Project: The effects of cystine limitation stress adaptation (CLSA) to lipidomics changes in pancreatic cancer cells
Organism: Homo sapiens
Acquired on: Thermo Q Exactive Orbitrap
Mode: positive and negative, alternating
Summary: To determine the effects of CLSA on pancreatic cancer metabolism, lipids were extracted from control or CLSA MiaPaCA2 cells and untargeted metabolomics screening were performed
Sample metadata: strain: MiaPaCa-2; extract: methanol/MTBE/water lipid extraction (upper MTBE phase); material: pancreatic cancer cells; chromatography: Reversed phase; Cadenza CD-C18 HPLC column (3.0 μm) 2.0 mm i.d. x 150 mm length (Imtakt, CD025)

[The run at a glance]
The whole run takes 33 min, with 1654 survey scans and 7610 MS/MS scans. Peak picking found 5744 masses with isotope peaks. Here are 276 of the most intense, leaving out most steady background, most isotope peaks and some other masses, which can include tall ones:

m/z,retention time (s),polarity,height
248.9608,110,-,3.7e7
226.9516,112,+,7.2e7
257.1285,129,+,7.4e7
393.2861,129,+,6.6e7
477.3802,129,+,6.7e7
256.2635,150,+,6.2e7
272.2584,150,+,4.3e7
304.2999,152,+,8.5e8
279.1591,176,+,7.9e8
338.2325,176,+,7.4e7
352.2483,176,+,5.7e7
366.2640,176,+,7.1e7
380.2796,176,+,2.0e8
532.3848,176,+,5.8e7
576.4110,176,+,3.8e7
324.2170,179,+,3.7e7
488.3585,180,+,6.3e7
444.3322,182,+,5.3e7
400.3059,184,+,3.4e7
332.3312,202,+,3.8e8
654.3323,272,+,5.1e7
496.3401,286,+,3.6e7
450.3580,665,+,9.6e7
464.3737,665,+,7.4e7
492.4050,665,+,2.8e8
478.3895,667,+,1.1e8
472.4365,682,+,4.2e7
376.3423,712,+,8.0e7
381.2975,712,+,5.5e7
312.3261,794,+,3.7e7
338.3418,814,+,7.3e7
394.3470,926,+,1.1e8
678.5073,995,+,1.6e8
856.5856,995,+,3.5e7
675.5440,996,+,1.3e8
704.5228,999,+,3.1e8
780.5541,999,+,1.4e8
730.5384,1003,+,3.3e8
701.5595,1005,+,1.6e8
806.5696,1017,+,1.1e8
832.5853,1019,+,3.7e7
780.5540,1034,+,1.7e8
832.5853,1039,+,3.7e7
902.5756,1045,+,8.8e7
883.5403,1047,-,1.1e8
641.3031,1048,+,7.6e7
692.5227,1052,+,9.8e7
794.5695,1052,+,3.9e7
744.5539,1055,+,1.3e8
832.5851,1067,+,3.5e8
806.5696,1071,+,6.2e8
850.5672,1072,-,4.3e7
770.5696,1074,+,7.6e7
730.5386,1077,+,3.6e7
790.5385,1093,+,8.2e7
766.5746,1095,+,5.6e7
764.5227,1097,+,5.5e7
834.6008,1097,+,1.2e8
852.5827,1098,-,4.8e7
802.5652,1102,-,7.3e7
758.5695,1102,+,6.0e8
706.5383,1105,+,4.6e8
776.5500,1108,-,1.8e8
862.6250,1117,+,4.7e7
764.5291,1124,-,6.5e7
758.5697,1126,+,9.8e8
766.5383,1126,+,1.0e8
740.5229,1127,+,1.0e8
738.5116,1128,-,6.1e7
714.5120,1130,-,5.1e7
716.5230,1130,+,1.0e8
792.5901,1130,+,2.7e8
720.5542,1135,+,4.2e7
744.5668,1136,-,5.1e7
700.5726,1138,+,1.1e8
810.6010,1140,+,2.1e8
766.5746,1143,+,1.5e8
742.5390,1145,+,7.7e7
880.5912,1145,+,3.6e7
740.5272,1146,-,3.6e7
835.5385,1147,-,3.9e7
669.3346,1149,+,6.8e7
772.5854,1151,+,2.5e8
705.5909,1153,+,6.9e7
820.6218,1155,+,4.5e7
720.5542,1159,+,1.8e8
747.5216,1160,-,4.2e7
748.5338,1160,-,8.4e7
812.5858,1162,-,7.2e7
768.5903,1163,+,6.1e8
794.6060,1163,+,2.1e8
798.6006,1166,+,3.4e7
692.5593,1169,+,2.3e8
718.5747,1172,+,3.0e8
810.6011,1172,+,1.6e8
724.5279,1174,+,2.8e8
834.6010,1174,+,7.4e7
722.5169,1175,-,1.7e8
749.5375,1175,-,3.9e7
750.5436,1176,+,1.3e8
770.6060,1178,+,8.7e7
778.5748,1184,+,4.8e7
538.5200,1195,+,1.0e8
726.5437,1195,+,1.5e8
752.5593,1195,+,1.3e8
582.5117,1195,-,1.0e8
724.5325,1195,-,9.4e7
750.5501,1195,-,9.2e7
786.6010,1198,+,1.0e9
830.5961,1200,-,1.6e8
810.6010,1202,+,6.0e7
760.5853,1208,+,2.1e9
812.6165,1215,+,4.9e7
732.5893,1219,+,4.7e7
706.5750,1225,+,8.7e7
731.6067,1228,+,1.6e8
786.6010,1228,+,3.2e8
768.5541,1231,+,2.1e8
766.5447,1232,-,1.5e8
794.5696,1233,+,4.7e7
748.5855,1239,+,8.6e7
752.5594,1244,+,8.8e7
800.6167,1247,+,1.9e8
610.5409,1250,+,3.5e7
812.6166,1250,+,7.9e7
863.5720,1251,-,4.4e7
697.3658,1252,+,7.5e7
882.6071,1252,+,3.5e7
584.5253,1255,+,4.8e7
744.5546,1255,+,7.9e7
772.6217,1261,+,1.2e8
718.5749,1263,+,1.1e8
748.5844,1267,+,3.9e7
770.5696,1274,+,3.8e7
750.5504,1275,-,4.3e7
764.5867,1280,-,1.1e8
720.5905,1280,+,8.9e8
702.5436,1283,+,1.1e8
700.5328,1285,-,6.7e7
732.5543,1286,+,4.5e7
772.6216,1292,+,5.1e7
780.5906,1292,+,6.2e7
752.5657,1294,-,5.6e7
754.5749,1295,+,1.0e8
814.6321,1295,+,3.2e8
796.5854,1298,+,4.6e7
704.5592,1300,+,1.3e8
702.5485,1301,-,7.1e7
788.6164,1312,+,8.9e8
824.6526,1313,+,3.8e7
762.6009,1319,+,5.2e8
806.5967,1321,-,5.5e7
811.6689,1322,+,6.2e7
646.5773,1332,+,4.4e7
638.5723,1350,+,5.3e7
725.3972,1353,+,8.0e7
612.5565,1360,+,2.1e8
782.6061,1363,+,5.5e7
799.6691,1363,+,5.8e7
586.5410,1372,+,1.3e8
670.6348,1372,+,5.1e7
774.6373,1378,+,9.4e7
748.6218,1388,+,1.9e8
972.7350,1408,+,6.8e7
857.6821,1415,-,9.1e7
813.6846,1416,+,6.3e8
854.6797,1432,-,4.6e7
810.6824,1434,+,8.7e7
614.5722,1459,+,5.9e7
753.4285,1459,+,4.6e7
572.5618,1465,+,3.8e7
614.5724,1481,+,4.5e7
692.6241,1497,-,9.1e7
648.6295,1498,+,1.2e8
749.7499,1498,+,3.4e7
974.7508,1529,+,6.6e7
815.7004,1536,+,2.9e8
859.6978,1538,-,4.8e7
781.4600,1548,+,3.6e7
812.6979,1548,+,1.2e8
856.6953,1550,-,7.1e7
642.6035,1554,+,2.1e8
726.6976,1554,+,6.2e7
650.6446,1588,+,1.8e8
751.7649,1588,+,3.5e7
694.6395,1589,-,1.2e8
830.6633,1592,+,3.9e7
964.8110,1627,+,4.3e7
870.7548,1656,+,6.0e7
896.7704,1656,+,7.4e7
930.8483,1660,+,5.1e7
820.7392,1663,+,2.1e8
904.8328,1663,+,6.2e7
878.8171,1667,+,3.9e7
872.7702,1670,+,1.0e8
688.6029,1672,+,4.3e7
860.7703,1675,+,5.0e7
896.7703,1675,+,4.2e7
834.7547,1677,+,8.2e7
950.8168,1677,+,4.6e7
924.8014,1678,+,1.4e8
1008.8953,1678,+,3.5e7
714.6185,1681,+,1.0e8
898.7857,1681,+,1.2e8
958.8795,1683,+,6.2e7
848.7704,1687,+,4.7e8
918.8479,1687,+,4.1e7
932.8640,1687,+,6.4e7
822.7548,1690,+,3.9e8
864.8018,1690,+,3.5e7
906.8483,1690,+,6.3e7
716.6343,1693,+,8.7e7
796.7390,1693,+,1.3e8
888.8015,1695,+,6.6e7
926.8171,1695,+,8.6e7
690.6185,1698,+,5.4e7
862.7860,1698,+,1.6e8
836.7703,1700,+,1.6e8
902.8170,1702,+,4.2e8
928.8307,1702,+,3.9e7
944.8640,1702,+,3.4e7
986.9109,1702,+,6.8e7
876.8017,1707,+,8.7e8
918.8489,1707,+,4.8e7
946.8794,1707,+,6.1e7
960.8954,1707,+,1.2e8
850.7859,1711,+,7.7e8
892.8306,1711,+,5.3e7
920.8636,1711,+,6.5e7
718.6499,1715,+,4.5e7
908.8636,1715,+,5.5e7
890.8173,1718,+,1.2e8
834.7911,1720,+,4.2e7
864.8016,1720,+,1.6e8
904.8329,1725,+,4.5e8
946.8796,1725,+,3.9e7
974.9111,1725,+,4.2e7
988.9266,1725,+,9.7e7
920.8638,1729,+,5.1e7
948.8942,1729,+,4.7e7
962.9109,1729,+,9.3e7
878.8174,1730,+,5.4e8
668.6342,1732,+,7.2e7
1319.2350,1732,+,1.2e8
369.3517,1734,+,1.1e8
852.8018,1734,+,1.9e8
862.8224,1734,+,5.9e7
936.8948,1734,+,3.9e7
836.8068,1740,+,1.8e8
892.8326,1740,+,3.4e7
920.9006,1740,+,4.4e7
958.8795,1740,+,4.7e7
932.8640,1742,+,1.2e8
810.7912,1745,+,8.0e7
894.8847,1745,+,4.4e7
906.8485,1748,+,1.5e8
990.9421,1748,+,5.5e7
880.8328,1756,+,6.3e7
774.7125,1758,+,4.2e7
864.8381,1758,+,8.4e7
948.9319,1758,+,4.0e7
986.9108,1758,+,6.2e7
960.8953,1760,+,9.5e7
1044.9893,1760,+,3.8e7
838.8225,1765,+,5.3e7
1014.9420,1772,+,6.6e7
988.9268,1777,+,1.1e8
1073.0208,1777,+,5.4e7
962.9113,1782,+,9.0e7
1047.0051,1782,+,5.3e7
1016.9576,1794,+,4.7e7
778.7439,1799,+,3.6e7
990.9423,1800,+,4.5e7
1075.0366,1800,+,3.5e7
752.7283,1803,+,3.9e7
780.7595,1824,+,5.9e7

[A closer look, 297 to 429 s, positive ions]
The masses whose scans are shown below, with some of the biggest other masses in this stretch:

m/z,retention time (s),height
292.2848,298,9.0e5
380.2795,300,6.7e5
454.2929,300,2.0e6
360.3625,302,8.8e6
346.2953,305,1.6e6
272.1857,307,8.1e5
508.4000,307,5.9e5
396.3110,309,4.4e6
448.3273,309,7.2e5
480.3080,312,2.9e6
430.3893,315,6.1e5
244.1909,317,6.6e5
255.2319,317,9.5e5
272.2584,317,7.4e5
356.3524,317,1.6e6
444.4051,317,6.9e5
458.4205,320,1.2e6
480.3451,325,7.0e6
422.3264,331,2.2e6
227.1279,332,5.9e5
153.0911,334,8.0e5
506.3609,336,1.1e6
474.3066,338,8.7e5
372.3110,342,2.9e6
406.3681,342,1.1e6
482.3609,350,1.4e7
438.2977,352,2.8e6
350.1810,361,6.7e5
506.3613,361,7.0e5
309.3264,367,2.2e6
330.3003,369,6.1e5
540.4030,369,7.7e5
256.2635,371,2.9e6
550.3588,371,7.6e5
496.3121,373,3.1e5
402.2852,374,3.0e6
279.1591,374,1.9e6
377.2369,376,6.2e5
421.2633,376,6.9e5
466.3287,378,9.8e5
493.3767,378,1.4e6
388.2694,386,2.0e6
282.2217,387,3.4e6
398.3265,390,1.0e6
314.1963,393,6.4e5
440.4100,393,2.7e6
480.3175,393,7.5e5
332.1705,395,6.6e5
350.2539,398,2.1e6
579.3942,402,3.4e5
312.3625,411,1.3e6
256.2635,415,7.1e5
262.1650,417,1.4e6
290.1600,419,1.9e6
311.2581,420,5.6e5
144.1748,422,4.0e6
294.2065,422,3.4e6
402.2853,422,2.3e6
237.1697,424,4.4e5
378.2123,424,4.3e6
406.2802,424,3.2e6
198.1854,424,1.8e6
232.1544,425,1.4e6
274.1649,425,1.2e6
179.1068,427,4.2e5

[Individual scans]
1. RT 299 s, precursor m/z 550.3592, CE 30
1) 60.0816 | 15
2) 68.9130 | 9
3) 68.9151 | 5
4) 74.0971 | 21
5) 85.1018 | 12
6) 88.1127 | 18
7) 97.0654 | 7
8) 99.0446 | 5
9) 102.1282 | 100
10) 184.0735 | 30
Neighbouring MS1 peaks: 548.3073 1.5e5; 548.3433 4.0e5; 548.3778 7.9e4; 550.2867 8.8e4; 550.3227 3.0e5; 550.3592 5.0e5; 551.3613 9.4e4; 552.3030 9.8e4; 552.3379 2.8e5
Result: Low-mass fragments fit 102.1282 C6H16N+, 97.0654 C6H9O+, 88.1127 C5H14N+, 85.1018 C6H13+, 74.0971 C4H12N+. Formula: undetermined. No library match.

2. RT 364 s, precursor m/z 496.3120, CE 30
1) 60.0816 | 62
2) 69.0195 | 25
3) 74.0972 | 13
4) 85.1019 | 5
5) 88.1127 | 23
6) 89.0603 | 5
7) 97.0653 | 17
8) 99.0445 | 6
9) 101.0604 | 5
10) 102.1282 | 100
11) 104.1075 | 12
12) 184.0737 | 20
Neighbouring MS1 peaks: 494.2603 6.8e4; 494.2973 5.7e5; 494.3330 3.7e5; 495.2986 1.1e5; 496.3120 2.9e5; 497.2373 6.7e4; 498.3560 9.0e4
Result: Low-mass fragments fit 104.1075 C5H14NO+, 102.1282 C6H16N+, 101.0604 C5H9O2+, 99.0445 C5H7O2+, 97.0653 C6H9O+, 88.1127 C5H14N+, 85.1019 C6H13+, 74.0972 C4H12N+. Formula: undetermined. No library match.

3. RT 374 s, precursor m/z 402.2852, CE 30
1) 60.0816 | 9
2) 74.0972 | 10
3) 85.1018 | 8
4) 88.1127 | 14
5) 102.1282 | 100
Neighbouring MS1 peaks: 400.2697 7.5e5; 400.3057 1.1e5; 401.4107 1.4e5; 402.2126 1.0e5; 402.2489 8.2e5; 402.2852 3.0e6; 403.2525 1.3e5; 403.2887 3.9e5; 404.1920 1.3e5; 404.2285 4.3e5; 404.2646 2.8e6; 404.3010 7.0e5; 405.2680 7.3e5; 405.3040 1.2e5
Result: Best ion formula, uncertain: C21H40NO6+. Confidence 0.72.
Annotated peaks:
60.0816: C3H10N+
74.0972: C4H12N+
85.1018: C6H13+
88.1127: C5H14N+
102.1282: C6H16N+

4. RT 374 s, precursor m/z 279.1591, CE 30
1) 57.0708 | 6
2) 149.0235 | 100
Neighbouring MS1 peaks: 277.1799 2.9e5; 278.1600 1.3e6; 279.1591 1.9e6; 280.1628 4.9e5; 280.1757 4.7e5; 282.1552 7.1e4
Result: Ion formula C16H23O4+; adduct and structure open. Confidence 1.00. Class: Benzene and substituted derivatives.
Annotated peaks:
57.0708: C4H9+
149.0235: C8H5O3+

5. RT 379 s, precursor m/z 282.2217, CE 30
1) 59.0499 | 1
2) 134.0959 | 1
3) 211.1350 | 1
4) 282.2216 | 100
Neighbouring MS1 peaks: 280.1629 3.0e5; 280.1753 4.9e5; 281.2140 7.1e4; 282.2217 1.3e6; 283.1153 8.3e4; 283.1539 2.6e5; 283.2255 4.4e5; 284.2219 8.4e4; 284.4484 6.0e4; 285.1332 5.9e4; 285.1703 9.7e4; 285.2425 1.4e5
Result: Best ion formula, uncertain: C20H28N+. Confidence 0.59.
Annotated peaks:
134.0959: C9H12N+
211.1350: C15H17N+•
282.2216: C20H28N+ (precursor)

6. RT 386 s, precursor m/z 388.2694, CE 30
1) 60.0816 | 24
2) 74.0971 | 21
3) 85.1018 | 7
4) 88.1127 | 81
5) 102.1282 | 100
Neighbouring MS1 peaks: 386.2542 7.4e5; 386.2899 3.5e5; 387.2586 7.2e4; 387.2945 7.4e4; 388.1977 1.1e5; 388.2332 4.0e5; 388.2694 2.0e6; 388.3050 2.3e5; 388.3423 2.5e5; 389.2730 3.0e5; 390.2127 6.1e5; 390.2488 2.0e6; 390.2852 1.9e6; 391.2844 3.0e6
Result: Best ion formula, uncertain: C20H38NO6+. Confidence 0.81.
Annotated peaks:
85.1018: C6H13+

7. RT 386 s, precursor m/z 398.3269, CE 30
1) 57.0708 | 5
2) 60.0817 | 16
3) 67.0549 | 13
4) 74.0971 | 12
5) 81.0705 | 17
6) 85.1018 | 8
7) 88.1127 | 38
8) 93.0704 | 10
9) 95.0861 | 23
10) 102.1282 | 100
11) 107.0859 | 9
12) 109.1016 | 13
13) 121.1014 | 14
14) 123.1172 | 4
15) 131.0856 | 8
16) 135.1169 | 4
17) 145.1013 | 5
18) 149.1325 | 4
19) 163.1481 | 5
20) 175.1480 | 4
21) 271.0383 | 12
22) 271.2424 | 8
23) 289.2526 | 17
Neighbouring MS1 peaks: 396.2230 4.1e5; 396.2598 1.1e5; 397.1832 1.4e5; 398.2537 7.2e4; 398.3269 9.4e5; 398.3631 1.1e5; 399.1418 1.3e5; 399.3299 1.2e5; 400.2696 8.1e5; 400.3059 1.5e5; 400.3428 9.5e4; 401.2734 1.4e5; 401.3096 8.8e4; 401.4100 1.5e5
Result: Ion formula C23H44NO4+; adduct and structure open. Confidence 1.00.
Annotated peaks:
57.0708: C4H9+
67.0549: C5H7+
81.0705: C6H9+
85.1018: C6H13+
93.0704: C7H9+
95.0861: C7H11+
107.0859: C8H11+
109.1016: C8H13+
121.1014: C9H13+
123.1172: C9H15+
131.0856: C10H11+
135.1169: C10H15+
145.1013: C11H13+
149.1325: C11H17+
163.1481: C12H19+
175.1480: C13H19+
271.2424: C20H31+
289.2526: C20H33O+

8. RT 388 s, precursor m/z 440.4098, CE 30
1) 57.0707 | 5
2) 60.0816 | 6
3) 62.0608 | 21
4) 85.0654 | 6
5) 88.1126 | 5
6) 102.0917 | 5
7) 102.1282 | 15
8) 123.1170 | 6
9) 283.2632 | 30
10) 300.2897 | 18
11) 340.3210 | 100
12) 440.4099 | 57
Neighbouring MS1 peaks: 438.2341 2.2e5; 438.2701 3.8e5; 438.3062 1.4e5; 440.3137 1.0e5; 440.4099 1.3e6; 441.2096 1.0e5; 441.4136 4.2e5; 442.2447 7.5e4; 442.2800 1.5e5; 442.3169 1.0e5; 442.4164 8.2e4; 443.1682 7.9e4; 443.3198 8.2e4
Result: Likely formula C27H53NO3 ([M+H]+, ion C27H54NO3+). Confidence 0.96.
Chance of each structure for C27H53NO3 [M+H]+:
20% CCCCCCCCCCCCCCCC(=O)OCCN1C(C)(C)CC(O)CC1(C)C (in silico)
80% none of these
Annotated peaks:
57.0707: C4H9+
60.0816: C3H10N+
62.0608: C2H8NO+
85.0654: C5H9O+
88.1126: C5H14N+
102.0917: C5H12NO+
102.1282: C6H16N+
123.1170: C9H15+
283.2632: C18H35O2+
300.2897: C18H38NO2+
340.3210: C21H42NO2+
440.4099: C27H54NO3+ (precursor)

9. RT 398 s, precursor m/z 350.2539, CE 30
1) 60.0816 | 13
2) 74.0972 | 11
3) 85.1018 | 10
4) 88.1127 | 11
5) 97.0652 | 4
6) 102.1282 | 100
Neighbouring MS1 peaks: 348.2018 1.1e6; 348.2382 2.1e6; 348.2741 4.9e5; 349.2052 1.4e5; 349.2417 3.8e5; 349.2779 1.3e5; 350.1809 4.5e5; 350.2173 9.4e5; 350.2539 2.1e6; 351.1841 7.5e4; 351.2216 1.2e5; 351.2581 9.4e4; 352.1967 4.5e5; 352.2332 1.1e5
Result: Best ion formula, uncertain: C17H36NO6+. Confidence 0.73.
Annotated peaks:
85.1018: C6H13+
97.0652: C6H9O+

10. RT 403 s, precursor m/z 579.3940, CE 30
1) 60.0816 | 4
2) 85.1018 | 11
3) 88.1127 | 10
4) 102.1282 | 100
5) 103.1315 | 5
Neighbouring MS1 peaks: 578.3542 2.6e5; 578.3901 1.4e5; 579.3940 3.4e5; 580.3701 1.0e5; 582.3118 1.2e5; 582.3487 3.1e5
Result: Low-mass fragments fit 102.1282 C6H16N+, 88.1127 C5H14N+, 85.1018 C6H13+. Formula candidates: C39H51N2O2+, score 0.09. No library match.

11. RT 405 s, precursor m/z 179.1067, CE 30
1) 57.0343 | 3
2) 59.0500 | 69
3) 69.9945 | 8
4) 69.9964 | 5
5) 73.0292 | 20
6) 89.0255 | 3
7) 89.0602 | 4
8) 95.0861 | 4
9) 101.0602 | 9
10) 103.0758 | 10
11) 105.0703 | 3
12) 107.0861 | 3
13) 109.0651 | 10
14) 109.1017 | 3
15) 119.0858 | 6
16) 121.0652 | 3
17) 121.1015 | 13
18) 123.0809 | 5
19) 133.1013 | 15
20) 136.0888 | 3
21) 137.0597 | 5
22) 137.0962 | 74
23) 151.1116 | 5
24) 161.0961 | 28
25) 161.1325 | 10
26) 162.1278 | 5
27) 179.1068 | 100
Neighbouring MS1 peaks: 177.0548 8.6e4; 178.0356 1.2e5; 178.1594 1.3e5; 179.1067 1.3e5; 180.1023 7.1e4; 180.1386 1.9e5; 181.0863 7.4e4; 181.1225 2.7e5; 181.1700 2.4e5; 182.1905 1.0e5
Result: Likely formula C11H14O2 ([M+H]+, ion C11H15O2+). Confidence 0.80.
Annotated peaks:
57.0343: C3H5O+
59.0500: C3H7O+
73.0292: C3H5O2+
95.0861: C7H11+ (C4H4O2 lost)
101.0602: C5H9O2+ (C6H6 lost)
103.0758: C5H11O2+ (C6H4 lost)
105.0703: C8H9+ (C3H6O2 lost)
107.0861: C8H11+ (C3H4O2 lost)
109.0651: C7H9O+ (C4H6O lost)
109.1017: C8H13+ (C3H2O2 lost)
119.0858: C9H11+ (C2H4O2 lost)
121.0652: C8H9O+ (C3H6O lost)
121.1015: C9H13+ (C2H2O2 lost)
123.0809: C8H11O+ (C3H4O lost)
133.1013: C10H13+ (CH2O2 lost)
137.0597: C8H9O2+ (C3H6 lost)
137.0962: C9H13O+ (C2H2O lost)
151.1116: C10H15O+ (CO lost)
161.0961: C11H13O+ (H2O lost)
179.1068: C11H15O2+ (precursor)

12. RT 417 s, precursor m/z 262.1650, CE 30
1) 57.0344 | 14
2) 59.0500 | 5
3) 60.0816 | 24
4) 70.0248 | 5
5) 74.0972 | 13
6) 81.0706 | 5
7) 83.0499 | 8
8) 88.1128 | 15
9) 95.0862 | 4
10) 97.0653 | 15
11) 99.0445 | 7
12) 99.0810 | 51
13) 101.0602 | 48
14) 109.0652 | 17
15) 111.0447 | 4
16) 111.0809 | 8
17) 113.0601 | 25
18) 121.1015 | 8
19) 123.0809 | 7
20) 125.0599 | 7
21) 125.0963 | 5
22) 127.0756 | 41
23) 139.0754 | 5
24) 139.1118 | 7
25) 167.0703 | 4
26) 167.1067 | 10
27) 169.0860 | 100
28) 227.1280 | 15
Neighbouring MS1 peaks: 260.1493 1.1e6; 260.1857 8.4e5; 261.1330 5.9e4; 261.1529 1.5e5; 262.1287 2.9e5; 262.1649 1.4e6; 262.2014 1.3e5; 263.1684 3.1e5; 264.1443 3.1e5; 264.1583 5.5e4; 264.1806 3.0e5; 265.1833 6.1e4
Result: Ion formula C12H24NO5+; adduct and structure open. Confidence 1.00.
Annotated peaks:
57.0344: C3H5O+
59.0500: C3H7O+
81.0706: C6H9+
83.0499: C5H7O+
95.0862: C7H11+
97.0653: C6H9O+
99.0445: C5H7O2+
99.0810: C6H11O+
101.0602: C5H9O2+
109.0652: C7H9O+
111.0447: C6H7O2+
111.0809: C7H11O+
113.0601: C6H9O2+
121.1015: C9H13+
123.0809: C8H11O+
125.0599: C7H9O2+
125.0963: C8H13O+
127.0756: C7H11O2+
139.0754: C8H11O2+
139.1118: C9H15O+
167.0703: C9H11O3+
167.1067: C10H15O2+
169.0860: C9H13O3+
227.1280: C12H19O4+ (H2O + NH3 lost)

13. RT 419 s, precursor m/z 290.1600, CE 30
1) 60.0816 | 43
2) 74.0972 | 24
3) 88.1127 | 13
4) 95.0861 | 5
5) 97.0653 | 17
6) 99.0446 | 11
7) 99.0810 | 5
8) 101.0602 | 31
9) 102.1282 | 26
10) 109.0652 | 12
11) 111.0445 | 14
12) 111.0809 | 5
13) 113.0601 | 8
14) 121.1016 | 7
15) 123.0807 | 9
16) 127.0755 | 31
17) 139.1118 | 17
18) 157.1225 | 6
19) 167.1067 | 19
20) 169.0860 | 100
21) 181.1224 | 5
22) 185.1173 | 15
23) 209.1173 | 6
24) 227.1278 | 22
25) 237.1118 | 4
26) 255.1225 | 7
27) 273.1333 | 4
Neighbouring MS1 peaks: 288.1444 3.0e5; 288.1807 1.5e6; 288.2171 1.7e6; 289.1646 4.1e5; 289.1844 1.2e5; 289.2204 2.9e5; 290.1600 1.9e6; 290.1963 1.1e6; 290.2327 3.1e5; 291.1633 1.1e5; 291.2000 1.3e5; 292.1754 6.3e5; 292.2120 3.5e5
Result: Ion formula C13H24NO6+; adduct and structure open. Confidence 0.95.
Annotated peaks:
95.0861: C7H11+
97.0653: C6H9O+
99.0446: C5H7O2+
99.0810: C6H11O+
101.0602: C5H9O2+
109.0652: C7H9O+
111.0445: C6H7O2+
111.0809: C7H11O+
113.0601: C6H9O2+
121.1016: C9H13+
123.0807: C8H11O+
127.0755: C7H11O2+
139.1118: C9H15O+
157.1225: C9H17O2+
167.1067: C10H15O2+
169.0860: C9H13O3+
181.1224: C11H17O2+
185.1173: C10H17O3+
209.1173: C12H17O3+
227.1278: C12H19O4+ (CH5NO2 lost)
237.1118: C13H17O4+ (2 H2O + NH3 lost)
255.1225: C13H19O5+ (H2O + NH3 lost)
273.1333: C13H21O6+ (NH3 lost)

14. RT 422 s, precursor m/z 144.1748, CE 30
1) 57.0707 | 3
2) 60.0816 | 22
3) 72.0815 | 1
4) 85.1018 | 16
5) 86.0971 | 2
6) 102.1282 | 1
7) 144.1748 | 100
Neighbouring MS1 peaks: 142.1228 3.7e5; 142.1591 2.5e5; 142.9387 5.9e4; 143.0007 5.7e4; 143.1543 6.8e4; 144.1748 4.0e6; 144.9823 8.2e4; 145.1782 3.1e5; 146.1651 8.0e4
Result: Likely formula C9H21N ([M+H]+, ion C9H22N+). Confidence 0.97.
Annotated peaks:
57.0707: C4H9+ (C5H13N lost)
60.0816: C3H10N+ (C6H12 lost)
72.0815: C4H10N+ (C5H12 lost)
85.1018: C6H13+ (C3H9N lost)
86.0971: C5H12N+ (C4H10 lost)
102.1282: C6H16N+ (C3H6 lost)
144.1748: C9H22N+ (precursor)

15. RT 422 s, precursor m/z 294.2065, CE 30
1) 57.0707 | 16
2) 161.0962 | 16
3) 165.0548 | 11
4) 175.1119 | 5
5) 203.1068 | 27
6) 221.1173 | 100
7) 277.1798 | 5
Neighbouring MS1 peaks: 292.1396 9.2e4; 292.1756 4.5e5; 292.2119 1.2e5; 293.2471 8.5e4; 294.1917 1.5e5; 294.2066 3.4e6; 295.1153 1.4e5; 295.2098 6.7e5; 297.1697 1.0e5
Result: Ion formula C17H28NO3+; adduct and structure open. Confidence 1.00.
Annotated peaks:
57.0707: C4H9+
161.0962: C11H13O+
165.0548: C9H9O3+
175.1119: C12H15O+
221.1173: C13H17O3+ (C4H11N lost)
277.1798: C17H25O3+ (NH3 lost)

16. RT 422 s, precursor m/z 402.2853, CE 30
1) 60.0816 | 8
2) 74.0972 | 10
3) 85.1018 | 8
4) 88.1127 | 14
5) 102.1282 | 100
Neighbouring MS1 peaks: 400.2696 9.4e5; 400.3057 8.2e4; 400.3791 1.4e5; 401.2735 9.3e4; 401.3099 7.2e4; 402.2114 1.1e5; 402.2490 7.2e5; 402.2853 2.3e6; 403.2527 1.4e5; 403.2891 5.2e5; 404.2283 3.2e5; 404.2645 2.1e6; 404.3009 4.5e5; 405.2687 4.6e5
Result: Best ion formula, uncertain: C21H40NO6+. Confidence 0.72.
Annotated peaks:
60.0816: C3H10N+
74.0972: C4H12N+
85.1018: C6H13+
88.1127: C5H14N+
102.1282: C6H16N+

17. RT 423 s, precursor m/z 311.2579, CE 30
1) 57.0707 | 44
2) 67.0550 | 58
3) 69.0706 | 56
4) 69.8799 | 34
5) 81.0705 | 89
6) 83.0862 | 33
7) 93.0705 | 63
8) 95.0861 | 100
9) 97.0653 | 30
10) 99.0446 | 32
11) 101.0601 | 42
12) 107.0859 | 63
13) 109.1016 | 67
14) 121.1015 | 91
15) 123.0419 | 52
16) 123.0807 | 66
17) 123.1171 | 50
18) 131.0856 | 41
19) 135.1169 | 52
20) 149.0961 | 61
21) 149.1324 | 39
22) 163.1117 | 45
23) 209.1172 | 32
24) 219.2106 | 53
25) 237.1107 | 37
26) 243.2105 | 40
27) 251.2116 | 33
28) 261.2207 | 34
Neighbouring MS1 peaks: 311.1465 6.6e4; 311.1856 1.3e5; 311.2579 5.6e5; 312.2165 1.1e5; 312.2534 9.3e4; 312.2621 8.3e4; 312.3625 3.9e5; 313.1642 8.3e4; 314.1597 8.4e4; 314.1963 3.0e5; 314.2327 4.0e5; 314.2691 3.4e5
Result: Ion formula C19H35O3+; adduct and structure open. Confidence 0.94.
Chance of each structure for C19H34O3 [M+H]+:
7% S-Methoprene, COC(C)(C)CCCC(C)C=CC=C(C)CC(=O)OC(C)C
93% none of these
Annotated peaks:
57.0707: C4H9+
67.0550: C5H7+
69.0706: C5H9+
81.0705: C6H9+
83.0862: C6H11+
93.0705: C7H9+
95.0861: C7H11+
97.0653: C6H9O+
99.0446: C5H7O2+
101.0601: C5H9O2+
107.0859: C8H11+
109.1016: C8H13+
121.1015: C9H13+
123.0807: C8H11O+
123.1171: C9H15+
131.0856: C10H11+
135.1169: C10H15+
149.0961: C10H13O+
149.1324: C11H17+
163.1117: C11H15O+
219.2106: C16H27+ (C3H8O3 lost)
243.2105: C18H27+
261.2207: C18H29O+

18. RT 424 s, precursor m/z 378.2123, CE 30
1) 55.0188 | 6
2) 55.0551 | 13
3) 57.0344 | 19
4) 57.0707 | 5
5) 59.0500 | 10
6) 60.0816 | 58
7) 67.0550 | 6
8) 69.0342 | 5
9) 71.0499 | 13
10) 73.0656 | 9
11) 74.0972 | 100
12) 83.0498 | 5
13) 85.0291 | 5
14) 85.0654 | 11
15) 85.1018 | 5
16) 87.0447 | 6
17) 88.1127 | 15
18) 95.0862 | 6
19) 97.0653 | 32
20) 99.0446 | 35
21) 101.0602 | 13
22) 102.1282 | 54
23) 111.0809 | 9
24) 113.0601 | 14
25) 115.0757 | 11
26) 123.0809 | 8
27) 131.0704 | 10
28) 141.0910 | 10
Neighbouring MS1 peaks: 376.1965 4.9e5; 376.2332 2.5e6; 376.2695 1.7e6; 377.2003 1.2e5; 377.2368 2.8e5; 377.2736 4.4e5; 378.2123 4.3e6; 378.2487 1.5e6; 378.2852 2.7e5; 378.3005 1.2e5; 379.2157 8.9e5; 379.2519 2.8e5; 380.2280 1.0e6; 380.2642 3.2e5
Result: Ion formula C17H32NO8+; adduct and structure open. Confidence 0.96.
Annotated peaks:
55.0188: C3H3O+
55.0551: C4H7+
57.0344: C3H5O+
57.0707: C4H9+
59.0500: C3H7O+
67.0550: C5H7+
69.0342: C4H5O+
71.0499: C4H7O+
73.0656: C4H9O+
83.0498: C5H7O+
85.0291: C4H5O2+
85.0654: C5H9O+
85.1018: C6H13+
87.0447: C4H7O2+
95.0862: C7H11+
97.0653: C6H9O+
99.0446: C5H7O2+
101.0602: C5H9O2+
111.0809: C7H11O+
113.0601: C6H9O2+
115.0757: C6H11O2+
123.0809: C8H11O+
131.0704: C6H11O3+
141.0910: C8H13O2+

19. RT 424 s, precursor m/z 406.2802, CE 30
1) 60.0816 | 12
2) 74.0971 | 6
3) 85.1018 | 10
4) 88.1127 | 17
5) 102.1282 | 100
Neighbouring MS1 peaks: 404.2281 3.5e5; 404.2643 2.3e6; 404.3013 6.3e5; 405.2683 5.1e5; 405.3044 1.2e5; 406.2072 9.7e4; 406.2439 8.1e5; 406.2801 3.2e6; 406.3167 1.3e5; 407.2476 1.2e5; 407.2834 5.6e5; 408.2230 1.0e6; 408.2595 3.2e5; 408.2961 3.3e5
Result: Best ion formula, uncertain: C20H40NO7+. Another ion of the same compound would help confirm this. Confidence 0.72.
Annotated peaks:
60.0816: C3H10N+
74.0971: C4H12N+
85.1018: C6H13+
88.1127: C5H14N+
102.1282: C6H16N+

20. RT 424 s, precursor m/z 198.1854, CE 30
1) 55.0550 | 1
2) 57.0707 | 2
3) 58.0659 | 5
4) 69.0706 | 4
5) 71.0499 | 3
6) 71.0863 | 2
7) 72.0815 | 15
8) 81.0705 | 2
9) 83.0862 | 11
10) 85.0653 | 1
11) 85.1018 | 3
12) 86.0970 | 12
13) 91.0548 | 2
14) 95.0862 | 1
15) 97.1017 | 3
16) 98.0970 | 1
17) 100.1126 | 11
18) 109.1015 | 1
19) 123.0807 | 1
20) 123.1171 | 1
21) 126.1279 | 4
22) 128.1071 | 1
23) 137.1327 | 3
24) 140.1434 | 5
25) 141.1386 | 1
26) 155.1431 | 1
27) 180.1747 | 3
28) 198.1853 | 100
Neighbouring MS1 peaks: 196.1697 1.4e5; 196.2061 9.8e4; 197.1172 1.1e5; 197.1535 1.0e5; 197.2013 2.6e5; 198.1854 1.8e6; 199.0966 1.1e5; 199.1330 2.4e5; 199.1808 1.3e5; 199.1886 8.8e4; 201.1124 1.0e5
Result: Likely formula C12H23NO ([M+H]+, ion C12H24NO+). Confidence 0.87.
Annotated peaks:
55.0550: C4H7+
57.0707: C4H9+
58.0659: C3H8N+
69.0706: C5H9+
71.0499: C4H7O+
71.0863: C5H11+
72.0815: C4H10N+
81.0705: C6H9+
83.0862: C6H11+
85.0653: C5H9O+
85.1018: C6H13+
86.0970: C5H12N+
91.0548: C7H7+
95.0862: C7H11+
97.1017: C7H13+
98.0970: C6H12N+
100.1126: C6H14N+ (C6H10O lost)
109.1015: C8H13+ (C4H11NO lost)
123.1171: C9H15+ (C3H9NO lost)
126.1279: C8H16N+ (C4H8O lost)
128.1071: C7H14NO+ (C5H10 lost)
137.1327: C10H17+ (C2H7NO lost)
140.1434: C9H18N+ (C3H6O lost)
155.1431: C10H19O+ (C2H5N lost)
180.1747: C12H22N+ (H2O lost)
198.1853: C12H24NO+ (precursor)

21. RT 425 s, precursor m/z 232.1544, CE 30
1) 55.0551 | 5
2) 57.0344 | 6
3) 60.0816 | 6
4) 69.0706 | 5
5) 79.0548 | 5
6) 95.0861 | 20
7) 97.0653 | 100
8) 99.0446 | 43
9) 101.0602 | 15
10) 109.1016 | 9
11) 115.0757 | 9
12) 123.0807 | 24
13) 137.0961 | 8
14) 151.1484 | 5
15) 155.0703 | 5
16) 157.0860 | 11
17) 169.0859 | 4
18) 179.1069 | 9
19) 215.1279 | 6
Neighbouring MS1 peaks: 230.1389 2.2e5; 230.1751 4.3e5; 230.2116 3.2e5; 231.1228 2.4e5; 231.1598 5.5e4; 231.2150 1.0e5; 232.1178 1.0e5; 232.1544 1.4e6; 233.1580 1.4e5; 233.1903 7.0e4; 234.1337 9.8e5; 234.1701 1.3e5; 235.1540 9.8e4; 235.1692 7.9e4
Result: Ion formula C11H22NO4+; adduct and structure open. Confidence 1.00.
Annotated peaks:
55.0551: C4H7+
57.0344: C3H5O+
69.0706: C5H9+
79.0548: C6H7+
95.0861: C7H11+
97.0653: C6H9O+
99.0446: C5H7O2+
101.0602: C5H9O2+
109.1016: C8H13+
115.0757: C6H11O2+
123.0807: C8H11O+
137.0961: C9H13O+
155.0703: C8H11O3+
157.0860: C8H13O3+ (C3H9NO lost)
169.0859: C9H13O3+
179.1069: C11H15O2+ (2 H2O + NH3 lost)
215.1279: C11H19O4+ (NH3 lost)

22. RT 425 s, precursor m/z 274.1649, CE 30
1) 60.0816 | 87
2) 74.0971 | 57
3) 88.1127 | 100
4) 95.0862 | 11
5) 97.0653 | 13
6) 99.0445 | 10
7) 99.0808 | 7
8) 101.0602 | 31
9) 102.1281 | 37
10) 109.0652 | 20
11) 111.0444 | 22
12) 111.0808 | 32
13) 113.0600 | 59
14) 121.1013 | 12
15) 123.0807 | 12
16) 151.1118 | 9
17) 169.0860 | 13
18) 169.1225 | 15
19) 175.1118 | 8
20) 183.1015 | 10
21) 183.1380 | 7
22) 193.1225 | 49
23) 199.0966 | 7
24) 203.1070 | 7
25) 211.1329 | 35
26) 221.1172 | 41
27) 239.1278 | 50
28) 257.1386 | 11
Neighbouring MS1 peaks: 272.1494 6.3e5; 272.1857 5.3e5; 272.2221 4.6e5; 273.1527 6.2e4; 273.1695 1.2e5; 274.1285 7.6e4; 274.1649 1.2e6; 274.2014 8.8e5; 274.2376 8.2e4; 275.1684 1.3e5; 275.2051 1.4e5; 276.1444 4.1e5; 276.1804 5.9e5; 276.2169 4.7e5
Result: Ion formula C13H24NO5+; adduct and structure open. Confidence 0.98.
Annotated peaks:
95.0862: C7H11+
97.0653: C6H9O+
99.0445: C5H7O2+
99.0808: C6H11O+
101.0602: C5H9O2+
109.0652: C7H9O+
111.0444: C6H7O2+
111.0808: C7H11O+
113.0600: C6H9O2+
121.1013: C9H13+
123.0807: C8H11O+
151.1118: C10H15O+
169.0860: C9H13O3+
169.1225: C10H17O2+
175.1118: C12H15O+
183.1015: C10H15O3+ (C3H9NO2 lost)
183.1380: C11H19O2+ (C2H5NO3 lost)
193.1225: C12H17O2+
199.0966: C10H15O4+ (C3H9NO lost)
203.1070: C13H15O2+
211.1329: C12H19O3+ (CH5NO2 lost)
221.1172: C13H17O3+ (2 H2O + NH3 lost)
239.1278: C13H19O4+ (H2O + NH3 lost)
257.1386: C13H21O5+ (NH3 lost)

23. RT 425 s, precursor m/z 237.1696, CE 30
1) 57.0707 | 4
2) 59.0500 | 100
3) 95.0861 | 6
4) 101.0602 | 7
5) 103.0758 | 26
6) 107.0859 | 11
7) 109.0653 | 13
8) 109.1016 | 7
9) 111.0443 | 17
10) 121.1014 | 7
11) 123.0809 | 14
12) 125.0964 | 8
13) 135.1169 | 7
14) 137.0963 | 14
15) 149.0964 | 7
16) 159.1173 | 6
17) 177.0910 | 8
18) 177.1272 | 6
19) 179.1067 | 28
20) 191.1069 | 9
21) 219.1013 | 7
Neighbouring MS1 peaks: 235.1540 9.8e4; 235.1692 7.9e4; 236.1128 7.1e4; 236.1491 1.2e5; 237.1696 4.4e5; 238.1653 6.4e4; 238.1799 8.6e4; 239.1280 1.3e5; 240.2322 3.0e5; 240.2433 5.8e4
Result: Likely formula C11H24O5 ([M+H]+, ion C11H25O5+). Confidence 0.97.
Annotated peaks:
57.0707: C4H9+
59.0500: C3H7O+
95.0861: C7H11+
101.0602: C5H9O2+
103.0758: C5H11O2+
107.0859: C8H11+
109.0653: C7H9O+
109.1016: C8H13+
111.0443: C6H7O2+
121.1014: C9H13+
123.0809: C8H11O+
125.0964: C8H13O+
135.1169: C10H15+
137.0963: C9H13O+
149.0964: C10H13O+

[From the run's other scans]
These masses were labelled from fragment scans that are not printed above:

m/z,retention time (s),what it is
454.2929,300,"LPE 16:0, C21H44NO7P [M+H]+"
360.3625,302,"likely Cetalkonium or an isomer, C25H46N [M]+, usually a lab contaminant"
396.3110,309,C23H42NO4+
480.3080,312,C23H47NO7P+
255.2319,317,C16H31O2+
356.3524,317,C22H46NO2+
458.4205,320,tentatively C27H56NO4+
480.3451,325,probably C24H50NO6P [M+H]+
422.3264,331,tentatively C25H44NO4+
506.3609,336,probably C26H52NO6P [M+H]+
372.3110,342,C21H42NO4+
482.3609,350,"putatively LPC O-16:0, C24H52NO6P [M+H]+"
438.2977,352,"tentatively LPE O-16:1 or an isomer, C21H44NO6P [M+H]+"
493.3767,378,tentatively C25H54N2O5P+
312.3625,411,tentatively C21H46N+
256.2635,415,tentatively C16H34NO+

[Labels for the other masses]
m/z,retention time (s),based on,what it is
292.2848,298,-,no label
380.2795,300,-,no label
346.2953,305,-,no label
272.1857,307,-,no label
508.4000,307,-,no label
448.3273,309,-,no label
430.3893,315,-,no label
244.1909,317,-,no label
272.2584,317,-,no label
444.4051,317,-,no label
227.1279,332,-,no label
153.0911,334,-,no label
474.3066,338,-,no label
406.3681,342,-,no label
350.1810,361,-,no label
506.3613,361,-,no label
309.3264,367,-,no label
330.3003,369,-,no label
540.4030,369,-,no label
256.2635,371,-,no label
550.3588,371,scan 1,no label
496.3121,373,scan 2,no label
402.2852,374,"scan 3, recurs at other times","tentatively C21H40NO6+ (perhaps background, or a peak's tail)"
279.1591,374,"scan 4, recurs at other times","C16H23O4+ (perhaps background, or a peak's tail)"
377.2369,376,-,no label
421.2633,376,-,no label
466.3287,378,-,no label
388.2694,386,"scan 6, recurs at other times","tentatively C20H38NO6+ (perhaps background, or a peak's tail)"
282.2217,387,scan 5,tentatively C20H28N+
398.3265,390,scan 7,C23H44NO4+
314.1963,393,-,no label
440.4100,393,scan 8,probably C27H53NO3 [M+H]+
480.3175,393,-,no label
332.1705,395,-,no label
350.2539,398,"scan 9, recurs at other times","tentatively C17H36NO6+ (perhaps background, or a peak's tail)"
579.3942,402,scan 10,no label
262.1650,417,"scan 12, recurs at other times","C12H24NO5+ (perhaps background, or a peak's tail)"
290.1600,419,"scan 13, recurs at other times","C13H24NO6+ (perhaps background, or a peak's tail)"
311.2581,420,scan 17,C19H35O3+
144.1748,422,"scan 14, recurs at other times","probably C9H21N [M+H]+ (perhaps background, or a peak's tail)"
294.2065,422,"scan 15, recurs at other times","C17H28NO3+ (perhaps background, or a peak's tail)"
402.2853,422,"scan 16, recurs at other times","tentatively C21H40NO6+ (perhaps background, or a peak's tail)"
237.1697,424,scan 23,probably C11H24O5 [M+H]+
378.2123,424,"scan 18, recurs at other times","C17H32NO8+ (perhaps background, or a peak's tail)"
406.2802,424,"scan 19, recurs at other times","tentatively C20H40NO7+ (perhaps background, or a peak's tail)"
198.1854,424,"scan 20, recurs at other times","probably C12H23NO [M+H]+ (perhaps background, or a peak's tail)"
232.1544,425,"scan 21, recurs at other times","C11H22NO4+ (perhaps background, or a peak's tail)"
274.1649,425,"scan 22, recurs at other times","C13H24NO5+ (perhaps background, or a peak's tail)"
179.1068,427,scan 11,probably C11H14O2 [M+H]+